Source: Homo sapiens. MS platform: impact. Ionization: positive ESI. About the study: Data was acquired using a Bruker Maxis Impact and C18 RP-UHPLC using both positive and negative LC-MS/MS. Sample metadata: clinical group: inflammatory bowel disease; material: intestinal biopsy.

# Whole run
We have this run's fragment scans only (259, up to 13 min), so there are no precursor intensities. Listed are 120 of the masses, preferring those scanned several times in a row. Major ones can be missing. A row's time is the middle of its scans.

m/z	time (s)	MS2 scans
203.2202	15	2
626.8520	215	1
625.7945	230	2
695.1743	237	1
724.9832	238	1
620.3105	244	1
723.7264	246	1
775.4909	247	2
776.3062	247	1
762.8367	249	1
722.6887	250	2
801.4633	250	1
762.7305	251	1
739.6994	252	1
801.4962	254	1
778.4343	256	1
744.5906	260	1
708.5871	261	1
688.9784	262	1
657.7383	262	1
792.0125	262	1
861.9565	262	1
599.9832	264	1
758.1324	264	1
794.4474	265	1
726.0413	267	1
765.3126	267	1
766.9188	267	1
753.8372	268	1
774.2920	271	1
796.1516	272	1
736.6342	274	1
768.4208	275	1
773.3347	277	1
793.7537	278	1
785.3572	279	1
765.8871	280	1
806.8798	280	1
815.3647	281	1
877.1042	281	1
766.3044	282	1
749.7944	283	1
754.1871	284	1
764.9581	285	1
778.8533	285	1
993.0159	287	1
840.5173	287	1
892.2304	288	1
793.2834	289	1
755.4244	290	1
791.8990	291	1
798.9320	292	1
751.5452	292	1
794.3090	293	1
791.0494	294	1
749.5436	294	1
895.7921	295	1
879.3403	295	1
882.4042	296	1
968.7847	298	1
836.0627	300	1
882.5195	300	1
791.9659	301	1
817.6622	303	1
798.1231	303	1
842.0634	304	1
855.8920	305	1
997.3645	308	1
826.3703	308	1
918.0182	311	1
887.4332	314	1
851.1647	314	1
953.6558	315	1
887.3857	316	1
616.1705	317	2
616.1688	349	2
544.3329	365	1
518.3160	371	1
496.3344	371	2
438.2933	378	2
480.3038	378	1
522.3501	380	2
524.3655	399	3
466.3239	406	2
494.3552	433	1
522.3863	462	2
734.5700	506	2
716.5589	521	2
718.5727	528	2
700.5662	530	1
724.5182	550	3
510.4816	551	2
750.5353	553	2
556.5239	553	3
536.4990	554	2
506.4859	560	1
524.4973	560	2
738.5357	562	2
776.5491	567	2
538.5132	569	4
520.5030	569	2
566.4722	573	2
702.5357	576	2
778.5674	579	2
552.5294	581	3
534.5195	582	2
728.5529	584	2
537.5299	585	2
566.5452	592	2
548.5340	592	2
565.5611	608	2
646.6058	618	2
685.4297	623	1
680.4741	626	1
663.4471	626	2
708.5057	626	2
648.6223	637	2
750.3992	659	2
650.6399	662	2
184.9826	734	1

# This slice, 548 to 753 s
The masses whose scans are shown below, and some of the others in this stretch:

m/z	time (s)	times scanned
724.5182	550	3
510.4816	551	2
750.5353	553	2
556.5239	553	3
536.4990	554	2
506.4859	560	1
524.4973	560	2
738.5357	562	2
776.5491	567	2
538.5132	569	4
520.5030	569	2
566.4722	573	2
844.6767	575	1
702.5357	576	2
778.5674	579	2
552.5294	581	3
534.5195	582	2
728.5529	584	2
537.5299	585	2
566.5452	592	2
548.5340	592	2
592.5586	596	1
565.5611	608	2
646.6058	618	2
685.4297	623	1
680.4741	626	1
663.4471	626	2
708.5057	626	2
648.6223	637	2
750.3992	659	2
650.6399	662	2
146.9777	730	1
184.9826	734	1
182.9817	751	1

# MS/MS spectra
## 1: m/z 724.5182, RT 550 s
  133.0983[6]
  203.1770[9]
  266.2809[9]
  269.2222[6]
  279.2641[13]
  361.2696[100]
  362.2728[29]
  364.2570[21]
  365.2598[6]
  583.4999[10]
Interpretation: Neutral losses: C2H8NO4P to 583.4999. A weak lead: PE O-36:5, C41H74NO7P, [M+H]+.

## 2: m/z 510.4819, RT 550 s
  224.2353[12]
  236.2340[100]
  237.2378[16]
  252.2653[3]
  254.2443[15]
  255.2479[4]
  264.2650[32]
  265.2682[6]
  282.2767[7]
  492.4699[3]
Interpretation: Best ion formula, uncertain: C32H64NO3+. A better scan would help confirm this. Some main peaks are unassigned, so the spectrum may be mixed.

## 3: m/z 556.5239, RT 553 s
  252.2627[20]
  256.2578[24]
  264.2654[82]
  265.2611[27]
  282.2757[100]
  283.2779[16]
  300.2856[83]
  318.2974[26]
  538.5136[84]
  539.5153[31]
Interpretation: Neutral losses: H2O to 538.5136. Probably Cer 34:0;O3, C34H69NO4, as [M+H]+.

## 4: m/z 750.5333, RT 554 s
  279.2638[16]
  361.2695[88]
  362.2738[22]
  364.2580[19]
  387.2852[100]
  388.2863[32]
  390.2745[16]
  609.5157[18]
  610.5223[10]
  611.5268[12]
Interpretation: Neutral losses: C2H8NO4P to 609.5157. C43H77NO7P+; most likely C43H76NO7P as [M+H]+. No structure assigned. Class: Glycerophospholipids. A better scan would help confirm this.

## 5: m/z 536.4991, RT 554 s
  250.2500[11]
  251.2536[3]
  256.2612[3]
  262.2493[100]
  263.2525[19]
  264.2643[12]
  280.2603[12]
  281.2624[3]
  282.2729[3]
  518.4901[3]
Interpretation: C34H66NO3+; most likely C34H65NO3 as [M+H]+. No structure assigned. Class: Sphingolipids.

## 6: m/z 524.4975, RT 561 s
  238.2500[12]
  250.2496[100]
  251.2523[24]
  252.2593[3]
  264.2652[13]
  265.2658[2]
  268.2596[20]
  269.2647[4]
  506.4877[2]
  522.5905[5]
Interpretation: C33H66NO3+; most likely C33H65NO3 as [M+H]+. No structure assigned. A better scan would help confirm this.

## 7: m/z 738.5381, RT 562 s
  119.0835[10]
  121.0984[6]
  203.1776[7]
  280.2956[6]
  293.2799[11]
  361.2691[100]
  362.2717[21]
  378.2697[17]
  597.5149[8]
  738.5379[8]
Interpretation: The ion is C42H77NO7P+. Class: Glycerophospholipids.

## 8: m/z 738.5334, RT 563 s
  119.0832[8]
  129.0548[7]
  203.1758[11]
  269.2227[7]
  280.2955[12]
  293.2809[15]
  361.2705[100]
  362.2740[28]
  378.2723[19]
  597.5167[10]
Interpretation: Neutral losses: C2H8NO4P to 597.5167. C42H77NO7P+; most likely C42H76NO7P as [M+H]+. No structure assigned. Class: Glycerophospholipids.

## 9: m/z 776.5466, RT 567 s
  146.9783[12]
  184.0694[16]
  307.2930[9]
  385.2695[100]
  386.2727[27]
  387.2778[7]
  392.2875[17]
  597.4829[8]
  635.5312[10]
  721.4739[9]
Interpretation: The ion is C45H79NO7P+. Class: Glycerophospholipids.

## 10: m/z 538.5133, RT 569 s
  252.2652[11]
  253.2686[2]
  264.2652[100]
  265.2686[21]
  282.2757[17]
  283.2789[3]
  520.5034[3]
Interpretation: Probably Cer 34:1;O2, C34H67NO3, as [M+H]+. A better scan would help confirm this.

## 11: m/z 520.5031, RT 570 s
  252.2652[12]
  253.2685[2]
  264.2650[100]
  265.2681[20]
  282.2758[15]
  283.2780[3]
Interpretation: Elutes with scan 10, and the two masses fit one molecule, C34H67NO3, as [M+H]+ there and [M+H-H2O]+ here. Probably Cer 34:1;O2, C34H67NO3, as [M+H-H2O]+.

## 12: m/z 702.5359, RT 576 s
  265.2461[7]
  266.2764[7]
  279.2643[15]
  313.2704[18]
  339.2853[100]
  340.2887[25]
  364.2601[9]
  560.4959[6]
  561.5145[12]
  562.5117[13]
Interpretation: Lipid PE O-34:2 (C39H76NO7P, [M+H]+); chains and positions are not fixed.

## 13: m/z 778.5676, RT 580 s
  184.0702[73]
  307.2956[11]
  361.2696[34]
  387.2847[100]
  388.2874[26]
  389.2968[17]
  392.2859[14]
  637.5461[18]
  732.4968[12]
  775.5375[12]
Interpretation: The ion is C45H81NO7P+. Class: Glycerophospholipids.

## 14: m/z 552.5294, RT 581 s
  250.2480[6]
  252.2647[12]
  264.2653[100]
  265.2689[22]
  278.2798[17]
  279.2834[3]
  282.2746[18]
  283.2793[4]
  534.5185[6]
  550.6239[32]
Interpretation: Best ion formula, uncertain: C35H70NO3+. A better scan would help confirm this.

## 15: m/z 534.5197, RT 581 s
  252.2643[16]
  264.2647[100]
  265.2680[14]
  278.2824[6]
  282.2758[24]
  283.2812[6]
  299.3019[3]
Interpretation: Cer 18:1;O2/17:0, C35H69NO3, [M+H-H2O]+ (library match). Belongs to ceramide.

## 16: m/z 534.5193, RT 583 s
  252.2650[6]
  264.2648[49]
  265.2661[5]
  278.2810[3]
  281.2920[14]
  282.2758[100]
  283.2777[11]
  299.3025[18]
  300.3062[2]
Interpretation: C35H68NO2+; most likely C35H69NO3 as [M+H-H2O]+. No structure assigned. Class: Sphingolipids. A better scan would help confirm this.

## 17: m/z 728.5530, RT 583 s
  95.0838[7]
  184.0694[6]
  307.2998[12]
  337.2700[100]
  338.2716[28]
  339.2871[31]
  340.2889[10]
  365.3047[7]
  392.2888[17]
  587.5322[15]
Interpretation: The ion is C41H79NO7P+. Class: Glycerophospholipids.

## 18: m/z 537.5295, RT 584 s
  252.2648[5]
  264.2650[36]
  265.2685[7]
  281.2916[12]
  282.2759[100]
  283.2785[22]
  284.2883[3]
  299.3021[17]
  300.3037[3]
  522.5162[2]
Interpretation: Best ion formula, uncertain: C34H69N2O2+.
Ranked candidates for C34H68N2O2 [M+H]+: N-[2-(hexadecanoylamino)ethyl]hexadecanamide, CCCCCCCCCCCCCCCC(=O)NCCNC(=O)CCCCCCCCCCCCCCC: 33%; N-(2-aminoethyl)-N-hexadecanoylhexadecanamide, CCCCCCCCCCCCCCCC(=O)N(CCN)C(=O)CCCCCCCCCCCCCCC: 4%; something else: 63%

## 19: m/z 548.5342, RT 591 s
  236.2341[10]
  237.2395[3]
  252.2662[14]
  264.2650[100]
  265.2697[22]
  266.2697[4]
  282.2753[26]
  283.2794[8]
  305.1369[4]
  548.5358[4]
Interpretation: Probably Cer 36:1;O2, C36H71NO3, as [M+H-H2O]+.

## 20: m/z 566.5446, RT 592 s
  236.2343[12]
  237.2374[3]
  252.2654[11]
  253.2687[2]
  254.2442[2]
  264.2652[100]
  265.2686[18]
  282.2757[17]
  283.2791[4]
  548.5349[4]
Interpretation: Comes out with scan 19, and together they fit one molecule, C36H71NO3, as [M+H-H2O]+ there and [M+H]+ here. A weak lead: Cer 36:1;O2, C36H71NO3, [M+H]+.

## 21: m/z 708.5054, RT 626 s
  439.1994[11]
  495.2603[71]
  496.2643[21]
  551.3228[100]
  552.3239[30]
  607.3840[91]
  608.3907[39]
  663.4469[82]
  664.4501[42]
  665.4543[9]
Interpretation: Neutral losses: C2H7N to 663.4469. Ranked ion formulas (unconfirmed): C40H70NO9+, score 0.13.

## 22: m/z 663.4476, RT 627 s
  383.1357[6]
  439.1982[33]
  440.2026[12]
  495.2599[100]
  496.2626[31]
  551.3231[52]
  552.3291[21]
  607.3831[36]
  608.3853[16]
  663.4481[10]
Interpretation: The ion is C42H64O4P+. Class: Organic phosphoric acids and derivatives.

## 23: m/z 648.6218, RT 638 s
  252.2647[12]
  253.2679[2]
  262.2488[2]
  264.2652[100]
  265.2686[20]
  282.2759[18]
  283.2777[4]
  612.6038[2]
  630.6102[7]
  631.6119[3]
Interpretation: A weak lead: Cer 42:2;O2, C42H81NO3, [M+H]+.

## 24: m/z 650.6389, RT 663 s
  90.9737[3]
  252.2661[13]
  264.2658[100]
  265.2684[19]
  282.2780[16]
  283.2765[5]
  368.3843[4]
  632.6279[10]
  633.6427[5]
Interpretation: C42H83NO3, [M+H]+: Cer 18:1;O2/24:0 or an isomer (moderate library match). Belongs to ceramide.

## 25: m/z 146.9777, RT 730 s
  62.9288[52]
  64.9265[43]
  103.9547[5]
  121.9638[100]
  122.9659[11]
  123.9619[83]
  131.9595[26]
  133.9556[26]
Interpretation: Likely inorganic or metal-containing ion.

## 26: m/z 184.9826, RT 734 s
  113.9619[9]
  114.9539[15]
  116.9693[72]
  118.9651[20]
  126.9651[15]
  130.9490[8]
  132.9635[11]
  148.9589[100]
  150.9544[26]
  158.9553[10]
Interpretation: Likely inorganic or metal-containing ion.

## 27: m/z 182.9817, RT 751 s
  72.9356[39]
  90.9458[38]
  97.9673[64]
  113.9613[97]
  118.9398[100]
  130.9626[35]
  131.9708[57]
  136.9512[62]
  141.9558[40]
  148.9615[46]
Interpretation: Likely inorganic or metal-containing ion.

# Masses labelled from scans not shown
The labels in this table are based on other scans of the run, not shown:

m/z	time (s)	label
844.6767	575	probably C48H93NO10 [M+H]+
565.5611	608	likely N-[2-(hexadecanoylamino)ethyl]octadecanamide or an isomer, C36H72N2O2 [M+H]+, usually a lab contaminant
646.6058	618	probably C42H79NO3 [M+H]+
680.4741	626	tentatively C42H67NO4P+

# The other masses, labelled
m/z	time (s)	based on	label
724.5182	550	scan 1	tentatively PE O-36:5, C41H74NO7P [M+H]+
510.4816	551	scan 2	tentatively C32H64NO3+ (the spectrum may be mixed)
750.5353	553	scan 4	probably C43H76NO7P [M+H]+
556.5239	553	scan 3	likely Cer 34:0;O3, C34H69NO4 [M+H]+
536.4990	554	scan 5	probably C34H65NO3 [M+H]+
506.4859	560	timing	probably [M+H-H2O]+ of the molecule that gives 524.4973 (C33H65NO3)
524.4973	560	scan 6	probably C33H65NO3 [M+H]+
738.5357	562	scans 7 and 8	probably C42H76NO7P [M+H]+
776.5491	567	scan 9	C45H79NO7P+
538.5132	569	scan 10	likely Cer 34:1;O2, C34H67NO3 [M+H]+
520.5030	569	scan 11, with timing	probably [M+H-H2O]+ of the molecule that gives 538.5132 (likely Cer 34:1;O2)
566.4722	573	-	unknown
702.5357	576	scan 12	PE O-34:2, C39H76NO7P [M+H]+
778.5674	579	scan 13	C45H81NO7P+
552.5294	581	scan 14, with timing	probably [M+H]+ of the molecule that gives 534.5195 (putatively Cer 18:1;O2/17:0)
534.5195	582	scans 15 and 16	putatively Cer 18:1;O2/17:0, C35H69NO3 [M+H-H2O]+
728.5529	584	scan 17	C41H79NO7P+
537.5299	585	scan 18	tentatively C34H69N2O2+
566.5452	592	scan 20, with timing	probably [M+H]+ of the molecule that gives 548.5340 (likely Cer 36:1;O2)
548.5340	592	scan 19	likely Cer 36:1;O2, C36H71NO3 [M+H-H2O]+
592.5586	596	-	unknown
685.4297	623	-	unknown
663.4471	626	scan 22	C42H64O4P+
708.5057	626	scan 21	unknown
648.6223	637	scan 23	tentatively Cer 42:2;O2, C42H81NO3 [M+H]+
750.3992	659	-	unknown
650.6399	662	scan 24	tentatively Cer 18:1;O2/24:0 or an isomer, C42H83NO3 [M+H]+
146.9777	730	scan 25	probably an inorganic or metal-containing ion
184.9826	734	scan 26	probably an inorganic or metal-containing ion
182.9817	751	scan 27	probably an inorganic or metal-containing ion

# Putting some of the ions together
- At 560 s, 2 masses probably come from one molecule, C33H65NO3: 524.4973 [M+H]+ and 506.4859 [M+H-H2O]+.
- At 569 s, 2 masses probably come from one molecule, likely Cer 34:1;O2 (C34H67NO3): 538.5132 [M+H]+ and 520.5030 [M+H-H2O]+.
- At 582 s, 2 masses probably come from one molecule, putatively Cer 18:1;O2/17:0 (C35H69NO3): 534.5195 [M+H-H2O]+ and 552.5294 [M+H]+.
- At 592 s, 2 masses probably come from one molecule, likely Cer 36:1;O2 (C36H71NO3): 548.5340 [M+H-H2O]+ and 566.5452 [M+H]+.